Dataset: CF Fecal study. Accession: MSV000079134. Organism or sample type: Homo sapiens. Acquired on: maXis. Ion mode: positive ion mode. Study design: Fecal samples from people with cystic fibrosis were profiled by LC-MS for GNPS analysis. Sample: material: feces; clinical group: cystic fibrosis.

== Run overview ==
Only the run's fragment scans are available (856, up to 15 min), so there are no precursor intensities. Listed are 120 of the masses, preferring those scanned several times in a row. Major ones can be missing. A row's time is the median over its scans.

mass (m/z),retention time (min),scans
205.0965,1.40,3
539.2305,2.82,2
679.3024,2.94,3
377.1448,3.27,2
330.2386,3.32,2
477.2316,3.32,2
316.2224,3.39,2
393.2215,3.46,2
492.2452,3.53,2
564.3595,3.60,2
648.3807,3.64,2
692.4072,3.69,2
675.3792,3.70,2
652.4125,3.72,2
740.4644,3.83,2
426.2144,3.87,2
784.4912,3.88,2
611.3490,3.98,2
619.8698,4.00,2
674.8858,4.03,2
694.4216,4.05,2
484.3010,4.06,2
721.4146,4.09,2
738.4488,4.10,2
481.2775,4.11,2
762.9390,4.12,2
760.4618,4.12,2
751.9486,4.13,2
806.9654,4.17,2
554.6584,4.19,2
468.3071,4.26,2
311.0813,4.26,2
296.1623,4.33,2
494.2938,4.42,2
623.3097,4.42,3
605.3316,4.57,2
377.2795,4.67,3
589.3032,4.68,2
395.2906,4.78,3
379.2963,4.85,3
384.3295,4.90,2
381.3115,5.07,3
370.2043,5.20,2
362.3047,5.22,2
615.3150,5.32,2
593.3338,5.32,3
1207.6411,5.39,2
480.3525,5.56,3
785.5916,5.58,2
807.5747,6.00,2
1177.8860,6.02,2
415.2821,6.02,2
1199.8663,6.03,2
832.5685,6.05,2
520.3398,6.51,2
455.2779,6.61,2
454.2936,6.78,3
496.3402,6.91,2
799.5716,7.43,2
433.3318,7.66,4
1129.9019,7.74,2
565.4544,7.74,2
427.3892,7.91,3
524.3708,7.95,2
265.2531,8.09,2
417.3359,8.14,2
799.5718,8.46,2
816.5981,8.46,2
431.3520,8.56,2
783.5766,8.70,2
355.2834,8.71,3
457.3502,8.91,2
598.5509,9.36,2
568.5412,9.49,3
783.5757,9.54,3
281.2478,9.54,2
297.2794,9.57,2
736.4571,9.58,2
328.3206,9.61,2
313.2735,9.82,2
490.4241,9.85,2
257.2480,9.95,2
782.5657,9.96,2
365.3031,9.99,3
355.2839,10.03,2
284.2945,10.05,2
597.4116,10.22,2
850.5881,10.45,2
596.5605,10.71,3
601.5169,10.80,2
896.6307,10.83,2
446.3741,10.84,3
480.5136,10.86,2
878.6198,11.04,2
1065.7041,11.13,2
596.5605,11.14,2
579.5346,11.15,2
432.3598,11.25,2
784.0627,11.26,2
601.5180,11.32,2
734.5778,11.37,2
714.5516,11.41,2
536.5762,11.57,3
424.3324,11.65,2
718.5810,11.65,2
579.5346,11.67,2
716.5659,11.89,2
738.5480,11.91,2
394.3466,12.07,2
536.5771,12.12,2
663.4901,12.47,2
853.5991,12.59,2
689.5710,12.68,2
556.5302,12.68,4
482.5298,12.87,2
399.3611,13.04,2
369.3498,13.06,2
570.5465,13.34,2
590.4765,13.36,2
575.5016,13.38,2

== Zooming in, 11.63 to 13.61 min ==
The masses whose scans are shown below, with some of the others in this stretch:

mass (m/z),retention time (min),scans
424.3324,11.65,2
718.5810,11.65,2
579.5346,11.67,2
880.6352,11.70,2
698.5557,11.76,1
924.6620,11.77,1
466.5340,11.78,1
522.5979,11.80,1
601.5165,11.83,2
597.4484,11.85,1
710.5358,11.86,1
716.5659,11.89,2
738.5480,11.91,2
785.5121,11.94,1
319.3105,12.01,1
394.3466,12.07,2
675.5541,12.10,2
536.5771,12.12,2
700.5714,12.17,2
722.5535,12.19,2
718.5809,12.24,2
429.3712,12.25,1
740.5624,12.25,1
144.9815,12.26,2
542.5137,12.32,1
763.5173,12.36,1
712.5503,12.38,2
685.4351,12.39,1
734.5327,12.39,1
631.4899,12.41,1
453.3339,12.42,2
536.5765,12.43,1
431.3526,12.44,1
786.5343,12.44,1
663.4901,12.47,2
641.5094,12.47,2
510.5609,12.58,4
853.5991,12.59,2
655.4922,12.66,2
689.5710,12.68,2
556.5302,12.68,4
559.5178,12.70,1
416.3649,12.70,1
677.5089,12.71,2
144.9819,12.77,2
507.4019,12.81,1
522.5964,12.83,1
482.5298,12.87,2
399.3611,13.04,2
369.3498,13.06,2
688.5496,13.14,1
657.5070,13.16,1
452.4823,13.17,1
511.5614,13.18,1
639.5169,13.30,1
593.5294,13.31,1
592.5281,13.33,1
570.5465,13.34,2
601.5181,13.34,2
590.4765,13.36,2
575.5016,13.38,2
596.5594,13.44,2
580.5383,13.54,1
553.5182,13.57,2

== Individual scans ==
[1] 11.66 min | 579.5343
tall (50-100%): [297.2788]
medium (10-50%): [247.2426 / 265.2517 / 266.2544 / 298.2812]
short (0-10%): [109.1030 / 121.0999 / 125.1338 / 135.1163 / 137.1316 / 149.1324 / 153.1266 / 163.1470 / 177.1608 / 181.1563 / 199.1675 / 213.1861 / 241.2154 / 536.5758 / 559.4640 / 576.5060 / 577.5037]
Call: Level 3: related to DG 36:2, with -C2H2O (-42.0106 Da). So [M+H]+ of C37H70O4. The scaffold is a hypothesis.
Peak assignments: m/z 297.2788 C19H37O2+ | m/z 265.2517 C18H33O+ | m/z 247.2426 C18H31+ | m/z 199.1675 C12H23O2+ | m/z 163.1470 C12H19+ | m/z 153.1266 C10H17O+ | m/z 149.1324 C11H17+ | m/z 137.1316 C10H17+ | m/z 135.1163 C10H15+ | m/z 121.0999 C9H13+

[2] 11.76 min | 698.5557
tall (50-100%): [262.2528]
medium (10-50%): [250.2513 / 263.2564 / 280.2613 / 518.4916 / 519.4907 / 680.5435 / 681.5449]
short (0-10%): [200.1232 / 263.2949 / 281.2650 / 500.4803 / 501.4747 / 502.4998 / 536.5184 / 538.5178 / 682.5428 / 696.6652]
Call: Likely formula C40H75NO8 ([M+H]+, ion C40H76NO8+). (p = 0.97). Class: Sphingolipids.
Peak assignments: m/z 680.5435 C40H74NO7+ (H2O lost) | m/z 538.5178 C34H68NO3+ (C6H8O5 lost) | m/z 536.5184 C38H66N+ | m/z 519.4907 C38H63+ | m/z 518.4916 C34H64NO2+ (C6H12O6 lost) | m/z 502.4998 C34H64NO+ (C6H12O7 lost) | m/z 500.4803 C34H62NO+ (C6H14O7 lost) | m/z 280.2613 C18H34NO+ | m/z 262.2528 C18H32N+ | m/z 250.2513 C17H32N+

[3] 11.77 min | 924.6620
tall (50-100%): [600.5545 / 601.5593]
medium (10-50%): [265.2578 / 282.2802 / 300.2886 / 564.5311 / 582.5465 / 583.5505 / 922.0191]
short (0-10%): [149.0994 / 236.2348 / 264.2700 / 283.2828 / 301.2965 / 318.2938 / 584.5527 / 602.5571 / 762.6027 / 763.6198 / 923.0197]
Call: Likely formula C48H93NO15 ([M+H]+, ion C48H94NO15+). (p = 0.92). Class: Sphingolipids.
Peak assignments: m/z 762.6027 C42H84NO10+ (C6H10O5 lost) | m/z 600.5545 C36H74NO5+ | m/z 582.5465 C36H72NO4+ | m/z 564.5311 C36H70NO3+ | m/z 300.2886 C18H38NO2+ | m/z 282.2802 C18H36NO+

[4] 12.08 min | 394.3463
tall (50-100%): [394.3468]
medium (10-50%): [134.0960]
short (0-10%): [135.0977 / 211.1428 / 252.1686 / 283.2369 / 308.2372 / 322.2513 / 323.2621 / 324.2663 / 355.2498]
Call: Tentatively DODPA, CC(C)(C)CC(C)(C)c1ccc(Nc2ccc(C(C)(C)CC(C)(C)C)cc2)cc1 (C28H43N, [M+H]+). (p = 0.70).
Structure candidates for C28H43N [M+H]+, most likely first: DODPA, CC(C)(C)CC(C)(C)c1ccc(Nc2ccc(C(C)(C)CC(C)(C)C)cc2)cc1 70% | CCCCCC(C)(C)c1ccc(Nc2ccc(C(C)(C)CCCCC)cc2)cc1 12% | CCC(C)(C)C(C)(C)c1ccc(Nc2ccc(C(C)(C)C(C)(C)CC)cc2)cc1 4% | something else 14%
Peak assignments: m/z 394.3468 C28H44N+ (precursor) | m/z 324.2663 C23H34N+ (C5H10 lost) | m/z 322.2513 C23H32N+ (C5H12 lost) | m/z 308.2372 C22H30N+ (C6H14 lost) | m/z 134.0960 C9H12N+

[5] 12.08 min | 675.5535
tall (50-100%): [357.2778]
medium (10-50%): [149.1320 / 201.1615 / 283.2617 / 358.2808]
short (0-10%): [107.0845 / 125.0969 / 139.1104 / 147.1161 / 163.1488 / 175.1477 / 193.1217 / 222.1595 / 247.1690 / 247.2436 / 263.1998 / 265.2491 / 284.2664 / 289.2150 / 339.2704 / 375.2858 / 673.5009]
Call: Likely formula C42H74O6 ([M+H]+, ion C42H75O6+). (p = 0.86).
Structure candidates for C42H74O6 [M+H]+, most likely first: CCCCCCC(O)CCCCCCCCCCC(=O)OC1CCC2(C)C(CCC3C2CC(O)C2(C)C(C(C)CCC(=O)O)CCC32)C1 (in silico) 8% | CCCCCCC(O)CCCCCCCCCCC(=O)OC1CCC2(C)C(C1)CC(O)C1C2CCC2(C)C(C(C)CCC(=O)O)CCC12 (in silico) 6% | something else 86%
Peak assignments: m/z 357.2778 C24H37O2+ | m/z 289.2150 C19H29O2+ | m/z 283.2617 C18H35O2+ | m/z 263.1998 C17H27O2+ | m/z 247.1690 C16H23O2+ | m/z 193.1217 C12H17O2+ | m/z 175.1477 C13H19+ | m/z 163.1488 C12H19+ | m/z 149.1320 C11H17+ | m/z 147.1161 C11H15+ | m/z 139.1104 C9H15O+ | m/z 107.0845 C8H11+

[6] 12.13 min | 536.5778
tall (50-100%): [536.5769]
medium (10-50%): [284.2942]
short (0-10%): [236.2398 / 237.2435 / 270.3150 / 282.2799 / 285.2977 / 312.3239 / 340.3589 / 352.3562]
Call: Tentatively N-octadecyloctadecanamide, CCCCCCCCCCCCCCCCCCNC(=O)CCCCCCCCCCCCCCCCC or a related isomer (C36H73NO, [M+H]+). (p = 0.67).
Peak assignments: m/z 536.5769 C36H74NO+ (precursor) | m/z 312.3239 C20H42NO+ | m/z 284.2942 C18H38NO+ | m/z 282.2799 C18H36NO+ | m/z 270.3150 C18H40N+

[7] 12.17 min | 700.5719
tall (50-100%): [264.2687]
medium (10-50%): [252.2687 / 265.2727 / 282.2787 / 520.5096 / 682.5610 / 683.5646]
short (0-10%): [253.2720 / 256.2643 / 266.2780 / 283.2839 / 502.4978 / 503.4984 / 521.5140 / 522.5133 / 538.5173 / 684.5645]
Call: [M+H]+ of HexCer 18:1;O2/16:0, C40H77NO8 (rule-based lipid annotation).
Peak assignments: m/z 682.5610 C40H76NO7+ (H2O lost) | m/z 538.5173 C34H68NO3+ (C6H10O5 lost) | m/z 520.5096 C34H66NO2+ (C6H12O6 lost) | m/z 502.4978 C34H64NO+ (C6H14O7 lost) | m/z 282.2787 C18H36NO+ | m/z 264.2687 C18H34N+ | m/z 252.2687 C17H34N+

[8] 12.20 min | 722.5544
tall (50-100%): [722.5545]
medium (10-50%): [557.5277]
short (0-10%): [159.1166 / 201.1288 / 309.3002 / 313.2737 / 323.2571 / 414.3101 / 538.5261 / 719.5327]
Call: Comes out with scan 7, and the two masses fit one molecule, C40H77NO8, as [M+H]+ there and [M+Na]+ here. The ion is then C40H77NNaO8+.
Peak assignments: m/z 722.5545 C40H77NNaO8+ (precursor) | m/z 323.2571 C20H35O3+ | m/z 313.2737 C19H37O3+ | m/z 159.1166 C12H15+

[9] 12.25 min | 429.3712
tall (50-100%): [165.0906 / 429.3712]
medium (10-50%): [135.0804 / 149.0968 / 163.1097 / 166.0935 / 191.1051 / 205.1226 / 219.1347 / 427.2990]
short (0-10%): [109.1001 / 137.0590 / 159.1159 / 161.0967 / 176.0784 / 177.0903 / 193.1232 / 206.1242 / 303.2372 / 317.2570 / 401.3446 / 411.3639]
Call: Ion formula C29H49O2+; adduct and structure open. A better scan would help confirm this. (p = 0.94).
Peak assignments: m/z 429.3712 C29H49O2+ (precursor) | m/z 205.1226 C13H17O2+ | m/z 191.1051 C12H15O2+ | m/z 177.0903 C11H13O2+ | m/z 165.0906 C10H13O2+ | m/z 161.0967 C11H13O+ | m/z 159.1159 C12H15+ | m/z 137.0590 C8H9O2+ | m/z 135.0804 C9H11O+ | m/z 109.1001 C8H13+

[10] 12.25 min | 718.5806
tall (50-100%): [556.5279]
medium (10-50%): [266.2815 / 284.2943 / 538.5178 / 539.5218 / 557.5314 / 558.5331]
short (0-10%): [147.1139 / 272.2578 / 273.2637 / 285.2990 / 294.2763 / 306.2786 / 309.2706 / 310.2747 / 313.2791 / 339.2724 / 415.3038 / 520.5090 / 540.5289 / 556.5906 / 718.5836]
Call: Tentatively the lipid HexCer 34:0;O3 (C40H79NO9, [M+H]+). (p = 0.56).
Peak assignments: m/z 718.5836 C40H80NO9+ (precursor) | m/z 556.5279 C34H70NO4+ (C6H10O5 lost) | m/z 538.5178 C34H68NO3+ (C6H12O6 lost) | m/z 520.5090 C34H66NO2+ (C6H14O7 lost) | m/z 306.2786 C20H36NO+ | m/z 284.2943 C18H38NO+ | m/z 272.2578 C16H34NO2+

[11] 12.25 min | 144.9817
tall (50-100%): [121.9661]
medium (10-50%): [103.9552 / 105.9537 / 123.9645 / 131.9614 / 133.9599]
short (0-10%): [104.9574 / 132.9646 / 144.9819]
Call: Reads as inorganic or metal-containing ion. (p = 0.80)

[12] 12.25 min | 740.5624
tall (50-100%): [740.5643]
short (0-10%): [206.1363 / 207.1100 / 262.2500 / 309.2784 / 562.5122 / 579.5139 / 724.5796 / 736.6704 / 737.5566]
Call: Appears at about the same time as scan 10, and together they fit one molecule, C40H79NO9, as [M+H]+ there and [M+Na]+ here. Going by this scan only: Tentative composition C42H78NO9+. A better scan would help confirm this.

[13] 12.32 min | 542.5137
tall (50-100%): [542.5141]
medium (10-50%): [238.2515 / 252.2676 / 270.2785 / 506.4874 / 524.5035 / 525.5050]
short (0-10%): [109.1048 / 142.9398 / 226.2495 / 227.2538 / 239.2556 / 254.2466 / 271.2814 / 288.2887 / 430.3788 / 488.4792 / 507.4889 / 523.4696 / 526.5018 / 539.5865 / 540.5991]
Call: Ion formula C33H68NO4+; adduct and structure open. A better scan would help confirm this.

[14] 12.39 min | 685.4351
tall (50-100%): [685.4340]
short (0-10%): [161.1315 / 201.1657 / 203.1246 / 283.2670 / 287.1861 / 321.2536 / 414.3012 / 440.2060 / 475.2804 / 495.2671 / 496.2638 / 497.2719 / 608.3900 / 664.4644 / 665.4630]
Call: Tentative composition C42H63NaO4P+. Another ion of the same compound would help confirm this.

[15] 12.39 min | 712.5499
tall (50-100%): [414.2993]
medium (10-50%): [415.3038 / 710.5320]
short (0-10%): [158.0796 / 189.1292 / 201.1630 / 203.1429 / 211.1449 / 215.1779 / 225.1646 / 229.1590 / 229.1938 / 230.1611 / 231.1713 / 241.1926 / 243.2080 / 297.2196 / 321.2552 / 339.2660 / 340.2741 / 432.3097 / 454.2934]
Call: Likely formula C44H73NO6 ([M+H]+, ion C44H74NO6+). (p = 0.91).
Structure candidates for C44H73NO6 [M+H]+, most likely first: CCCCCC=CCC=CCCCCCCCC(=O)OC1CCC2(C)C(CCC3C2CC(O)C2(C)C(C(C)CCC(=O)NCC(=O)O)CCC32)C1 58% | something else 42%
Peak assignments: m/z 454.2934 C28H40NO4+ | m/z 432.3097 C26H42NO4+ | m/z 414.2993 C26H40NO3+ | m/z 339.2660 C24H35O+ | m/z 321.2552 C24H33+ | m/z 229.1590 C16H21O+ | m/z 225.1646 C17H21+ | m/z 215.1779 C16H23+ | m/z 203.1429 C14H19O+ | m/z 201.1630 C15H21+

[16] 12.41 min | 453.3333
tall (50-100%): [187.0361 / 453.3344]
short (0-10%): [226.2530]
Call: Ion formula C28H46NaO3+; adduct and structure open. Another ion of the same compound would help confirm this. (p = 0.93).
Peak assignments: m/z 453.3344 C28H46NaO3+ (precursor) | m/z 187.0361 C9H8NaO3+

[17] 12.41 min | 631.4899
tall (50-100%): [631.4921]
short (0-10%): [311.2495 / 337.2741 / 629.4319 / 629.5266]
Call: Tentative composition C37H68NaO6+. Another ion of the same compound would help confirm this.

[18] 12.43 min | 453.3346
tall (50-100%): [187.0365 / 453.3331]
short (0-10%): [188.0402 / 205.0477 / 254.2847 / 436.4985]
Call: Tentative composition C28H46NaO3+. (p = 0.58).
Structure candidates for C28H46O3 [M+Na]+, most likely first: Cc1c(O)cc2c(c1C=O)OC(C)(CCCC(C)CCCC(C)CCCC(C)C)CC2 11% | Cc1cc(O)c(C=O)c2c1OC(C)(CCCC(C)CCCC(C)CCCC(C)C)CC2 10% | CC(=O)c1c(O)ccc2c1OC(C)(CCCC(C)CCCC(C)CCCC(C)C)CC2 6% | CC(=O)c1cc2c(cc1O)OC(C)(CCCC(C)CCCC(C)CCCC(C)C)CC2 4% | something else 69%
Peak assignments: m/z 453.3331 C28H46NaO3+ (precursor) | m/z 187.0365 C9H8NaO3+

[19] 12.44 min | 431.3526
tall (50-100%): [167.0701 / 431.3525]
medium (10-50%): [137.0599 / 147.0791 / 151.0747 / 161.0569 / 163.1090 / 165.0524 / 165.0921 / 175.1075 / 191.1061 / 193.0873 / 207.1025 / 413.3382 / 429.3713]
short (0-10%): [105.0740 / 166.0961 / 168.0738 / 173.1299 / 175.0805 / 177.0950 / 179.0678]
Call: Ion formula C28H47O3+; adduct and structure open. A better scan would help confirm this.

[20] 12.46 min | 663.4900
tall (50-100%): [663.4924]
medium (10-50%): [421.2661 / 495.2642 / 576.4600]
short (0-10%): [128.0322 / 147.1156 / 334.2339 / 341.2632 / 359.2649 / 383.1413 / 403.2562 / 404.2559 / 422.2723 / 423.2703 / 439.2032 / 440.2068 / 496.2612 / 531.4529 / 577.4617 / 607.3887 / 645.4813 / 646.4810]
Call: Tentatively Topostin D (D640), CCCCCCCCCCCCCC(CC(=O)NCC(=O)NC(CO)C(=O)O)OC(=O)CCCCCCCCCCCC(C)C or a related isomer (C36H68N2O7, [M+Na]+). (p = 0.51).
Peak assignments: m/z 663.4924 C36H68N2NaO7+ (precursor) | m/z 645.4813 C36H66N2NaO6+ (H2O lost) | m/z 531.4529 C33H59N2O3+ | m/z 421.2661 C21H38N2NaO5+ | m/z 403.2562 C21H36N2NaO4+ | m/z 359.2649 C20H36N2NaO2+ | m/z 341.2632 C18H38NaO4+ | m/z 334.2339 C18H33NNaO3+ | m/z 147.1156 C11H15+ | m/z 128.0322 C3H7NNaO3+

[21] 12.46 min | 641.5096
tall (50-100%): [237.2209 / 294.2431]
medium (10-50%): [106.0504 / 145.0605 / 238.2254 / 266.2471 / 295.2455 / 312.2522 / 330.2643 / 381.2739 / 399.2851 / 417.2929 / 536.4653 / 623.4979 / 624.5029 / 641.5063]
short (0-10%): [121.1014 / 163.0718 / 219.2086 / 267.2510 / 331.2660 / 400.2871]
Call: Appears at about the same time as scan 20, and together they fit one molecule, C36H68N2O7, as [M+Na]+ there and [M+H]+ here. The ion is then C36H69N2O7+.
Structure candidates for C36H68N2O7 [M+H]+, most likely first: Topostin D (D640), CCCCCCCCCCCCCC(CC(=O)NCC(=O)NC(CO)C(=O)O)OC(=O)CCCCCCCCCCCC(C)C 14% | CC(C)CCCCCCCCCCCC(=O)OC(CCCCCCCCCCC(C)C)CC(=O)NCC(=O)NC(CO)C(=O)O 14% | NAGlySer 15:0/16:0, CCCCCCCCCCCCCCC(=O)OC(CCCCCCCC)CCCCCCC(=O)NCC(=O)NC(CO)C(=O)O 4% | something else 68%
Peak assignments: m/z 641.5063 C36H69N2O7+ (precursor) | m/z 624.5029 C36H68N2O6+• | m/z 623.4979 C36H67N2O6+ (H2O lost) | m/z 536.4653 C33H62NO4+ (C3H7NO3 lost) | m/z 417.2929 C21H41N2O6+ | m/z 399.2851 C21H39N2O5+ | m/z 381.2739 C21H37N2O4+ | m/z 330.2643 C18H36NO4+ | m/z 312.2522 C18H34NO3+ | m/z 294.2431 C18H32NO2+ | m/z 266.2471 C17H32NO+ | m/z 237.2209 C16H29O+ | m/z 163.0718 C5H11N2O4+ | m/z 145.0605 C5H9N2O3+ | m/z 121.1014 C9H13+ | m/z 106.0504 C3H8NO3+

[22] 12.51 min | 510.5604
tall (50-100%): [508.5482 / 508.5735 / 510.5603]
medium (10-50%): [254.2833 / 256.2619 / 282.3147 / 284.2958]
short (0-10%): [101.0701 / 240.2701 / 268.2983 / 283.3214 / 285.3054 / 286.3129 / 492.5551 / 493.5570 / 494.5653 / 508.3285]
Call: Ion formula C34H72NO+; adduct and structure open. A better scan would help confirm this.

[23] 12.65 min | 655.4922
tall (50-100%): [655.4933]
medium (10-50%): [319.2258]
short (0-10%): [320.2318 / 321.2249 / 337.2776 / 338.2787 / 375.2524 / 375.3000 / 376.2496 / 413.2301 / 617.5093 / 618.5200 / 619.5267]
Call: Likely formula C39H68O6 ([M+Na]+, ion C39H68NaO6+). (p = 0.75).
Peak assignments: m/z 655.4933 C39H68NaO6+ (precursor) | m/z 413.2301 C23H34NaO5+ | m/z 375.2524 C23H35O4+ | m/z 321.2249 C16H33O6+ | m/z 319.2258 C20H31O3+

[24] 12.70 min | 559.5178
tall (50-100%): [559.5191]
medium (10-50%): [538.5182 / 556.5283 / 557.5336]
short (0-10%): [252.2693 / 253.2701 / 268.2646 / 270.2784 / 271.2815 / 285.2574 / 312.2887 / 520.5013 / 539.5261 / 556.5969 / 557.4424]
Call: Reads as inorganic or metal-containing ion. (p = 0.80)

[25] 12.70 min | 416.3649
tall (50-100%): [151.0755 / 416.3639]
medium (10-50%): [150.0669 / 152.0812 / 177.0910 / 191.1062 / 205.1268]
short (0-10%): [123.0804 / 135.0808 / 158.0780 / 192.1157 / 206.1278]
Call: Low-mass fragments fit 135.0808 C9H11O+, 123.0804 C8H11O+. Ranked ion formulas (unconfirmed): C24H51NO2P+, score 0.09.

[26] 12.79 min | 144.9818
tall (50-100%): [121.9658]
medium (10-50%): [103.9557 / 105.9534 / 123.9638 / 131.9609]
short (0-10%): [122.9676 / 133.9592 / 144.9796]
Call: Reads as inorganic or metal-containing ion. (p = 0.80)

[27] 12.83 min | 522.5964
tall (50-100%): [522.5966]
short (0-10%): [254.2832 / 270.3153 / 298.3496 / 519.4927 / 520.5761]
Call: Ion formula C36H76N+; adduct and structure open. (p = 0.99).
Peak assignments: m/z 522.5966 C36H76N+ (precursor) | m/z 270.3153 C18H40N+ | m/z 254.2832 C17H36N+

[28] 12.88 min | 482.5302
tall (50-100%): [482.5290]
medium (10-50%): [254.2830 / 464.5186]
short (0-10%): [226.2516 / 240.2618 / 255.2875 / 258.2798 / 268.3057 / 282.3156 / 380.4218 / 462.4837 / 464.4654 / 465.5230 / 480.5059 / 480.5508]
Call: Likely formula C32H67NO ([M+H]+, ion C32H68NO+). (p = 0.82).
Structure candidates for C32H67NO [M+H]+, most likely first: N-hexadecylhexadecan-1-amine oxide, CCCCCCCCCCCCCCCC[NH+]([O-])CCCCCCCCCCCCCCCC 26% | CCCCCCCCCCCCCCCCCC[NH+]([O-])CCCCCCCCCCCCCC (in silico) 5% | something else 69%
Peak assignments: m/z 482.5290 C32H68NO+ (precursor) | m/z 464.5186 C32H66N+ (H2O lost) | m/z 380.4218 C26H54N+ (C6H14O lost) | m/z 282.3156 C19H40N+ | m/z 258.2798 C16H36NO+ | m/z 254.2830 C17H36N+ | m/z 226.2516 C15H32N+

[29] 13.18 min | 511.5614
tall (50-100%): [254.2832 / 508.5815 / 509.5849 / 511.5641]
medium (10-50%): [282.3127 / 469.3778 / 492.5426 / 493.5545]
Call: Tentative composition C34H72NO+. The selected precursor is its M+1 isotope peak.

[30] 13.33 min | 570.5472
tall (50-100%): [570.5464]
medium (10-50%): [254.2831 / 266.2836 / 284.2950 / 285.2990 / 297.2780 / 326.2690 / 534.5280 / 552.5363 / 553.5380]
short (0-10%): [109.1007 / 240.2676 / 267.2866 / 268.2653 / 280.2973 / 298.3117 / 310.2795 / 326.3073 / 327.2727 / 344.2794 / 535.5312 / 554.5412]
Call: [M+H]+ of Cer 35:0;O3, C35H71NO4. (p = 0.94).
Peak assignments: m/z 570.5464 C35H72NO4+ (precursor) | m/z 552.5363 C35H70NO3+ (H2O lost) | m/z 344.2794 C19H38NO4+ | m/z 297.2780 C19H37O2+ | m/z 284.2950 C18H38NO+ | m/z 280.2973 C19H38N+ | m/z 266.2836 C18H36N+ | m/z 254.2831 C17H36N+ | m/z 240.2676 C16H34N+ | m/z 109.1007 C8H13+

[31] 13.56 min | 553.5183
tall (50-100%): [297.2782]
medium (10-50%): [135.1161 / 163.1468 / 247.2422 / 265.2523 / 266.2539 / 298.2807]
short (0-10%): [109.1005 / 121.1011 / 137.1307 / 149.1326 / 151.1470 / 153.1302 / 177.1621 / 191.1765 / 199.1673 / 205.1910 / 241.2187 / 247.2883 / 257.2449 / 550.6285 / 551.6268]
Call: Ion formula C35H69O4+; adduct and structure open. (p = 0.99). Class: Fatty Acyls.
Peak assignments: m/z 297.2782 C19H37O2+ | m/z 265.2523 C18H33O+ | m/z 247.2422 C18H31+ | m/z 163.1468 C12H19+ | m/z 151.1470 C11H19+ | m/z 149.1326 C11H17+ | m/z 135.1161 C10H15+ | m/z 121.1011 C9H13+ | m/z 109.1005 C8H13+

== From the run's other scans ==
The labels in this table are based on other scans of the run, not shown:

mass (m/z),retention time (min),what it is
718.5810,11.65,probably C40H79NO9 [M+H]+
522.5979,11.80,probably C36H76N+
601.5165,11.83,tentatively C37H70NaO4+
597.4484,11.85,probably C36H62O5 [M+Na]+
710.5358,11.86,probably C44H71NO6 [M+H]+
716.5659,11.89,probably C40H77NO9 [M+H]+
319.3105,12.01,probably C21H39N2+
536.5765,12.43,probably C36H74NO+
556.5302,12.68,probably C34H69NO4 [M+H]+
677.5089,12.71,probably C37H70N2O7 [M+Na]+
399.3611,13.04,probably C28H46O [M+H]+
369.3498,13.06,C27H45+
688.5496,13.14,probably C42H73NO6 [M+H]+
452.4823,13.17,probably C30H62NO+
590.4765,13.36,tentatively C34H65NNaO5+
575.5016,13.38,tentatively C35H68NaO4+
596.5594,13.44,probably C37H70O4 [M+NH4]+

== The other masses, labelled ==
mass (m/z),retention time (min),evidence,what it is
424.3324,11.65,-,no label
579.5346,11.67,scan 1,probably C37H70O4 [M+H]+
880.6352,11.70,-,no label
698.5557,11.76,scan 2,probably C40H75NO8 [M+H]+
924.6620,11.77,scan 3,probably C48H93NO15 [M+H]+
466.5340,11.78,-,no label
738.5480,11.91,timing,probably [M+Na]+ of the molecule that gives 716.5659 (C40H77NO9)
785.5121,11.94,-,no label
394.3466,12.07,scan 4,"tentatively DODPA, C28H43N [M+H]+, usually a lab contaminant"
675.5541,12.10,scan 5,probably C42H74O6 [M+H]+
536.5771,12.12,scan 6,"tentatively N-octadecyloctadecanamide or an isomer, C36H73NO [M+H]+, usually a lab contaminant"
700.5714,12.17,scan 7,"HexCer 18:1;O2/16:0, C40H77NO8 [M+H]+"
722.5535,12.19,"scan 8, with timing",probably [M+Na]+ of the molecule that gives 700.5714 (HexCer 18:1;O2/16:0)
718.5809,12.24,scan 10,"tentatively HexCer 34:0;O3, C40H79NO9 [M+H]+"
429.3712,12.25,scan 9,probably C29H49O2+
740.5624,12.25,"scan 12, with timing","tentatively C42H78NO9+, though it may just be [M+Na]+ of the molecule that gives 718.5809 (tentatively HexCer 34:0;O3)"
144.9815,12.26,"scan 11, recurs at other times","probably an inorganic or metal-containing ion (perhaps background, or a peak's tail)"
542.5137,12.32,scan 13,probably C33H68NO4+
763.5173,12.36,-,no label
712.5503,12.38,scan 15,probably C44H73NO6 [M+H]+
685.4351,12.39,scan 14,tentatively C42H63NaO4P+
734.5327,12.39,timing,probably [M+Na]+ of the molecule that gives 712.5503 (C44H73NO6)
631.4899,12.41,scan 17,tentatively C37H68NaO6+
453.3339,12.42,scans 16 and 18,probably C28H46NaO3+
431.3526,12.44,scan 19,probably C28H47O3+
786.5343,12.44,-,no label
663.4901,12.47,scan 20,"tentatively Topostin D (D640) or an isomer, C36H68N2O7 [M+Na]+"
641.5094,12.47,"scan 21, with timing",probably [M+H]+ of the molecule that gives 663.4901 (tentatively Topostin D (D640) or an isomer)
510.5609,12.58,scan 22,probably C34H72NO+
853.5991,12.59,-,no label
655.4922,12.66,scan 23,probably C39H68O6 [M+Na]+
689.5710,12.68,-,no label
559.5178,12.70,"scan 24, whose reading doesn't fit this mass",no label
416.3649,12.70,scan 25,no label
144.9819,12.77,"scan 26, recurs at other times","probably an inorganic or metal-containing ion (perhaps background, or a peak's tail)"
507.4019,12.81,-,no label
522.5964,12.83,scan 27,C36H76N+
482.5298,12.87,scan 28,probably C32H67NO [M+H]+
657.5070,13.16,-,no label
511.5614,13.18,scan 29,perhaps an isotope peak of C34H72NO+
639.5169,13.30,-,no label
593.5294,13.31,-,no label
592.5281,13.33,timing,probably [M+Na]+ of the molecule that gives 570.5465 (Cer 35:0;O3)
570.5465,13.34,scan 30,"Cer 35:0;O3, C35H71NO4 [M+H]+"
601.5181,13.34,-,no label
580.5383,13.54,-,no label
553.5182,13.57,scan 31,C35H69O4+

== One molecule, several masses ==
- At 11.89 min, 2 masses probably come from one molecule, C40H77NO9: 716.5659 [M+H]+ and 738.5480 [M+Na]+.
- At 12.17 min, 2 masses probably come from one molecule, HexCer 18:1;O2/16:0 (C40H77NO8): 700.5714 [M+H]+ and 722.5535 [M+Na]+.
- At 12.38 min, 2 masses probably come from one molecule, C44H73NO6: 712.5503 [M+H]+ and 734.5327 [M+Na]+.
- At 12.47 min, 2 masses probably come from one molecule, tentatively Topostin D (D640) or an isomer (C36H68N2O7): 663.4901 [M+Na]+ and 641.5094 [M+H]+.
- At 13.34 min, 2 masses probably come from one molecule, Cer 35:0;O3 (C35H71NO4): 570.5465 [M+H]+ and 592.5281 [M+Na]+.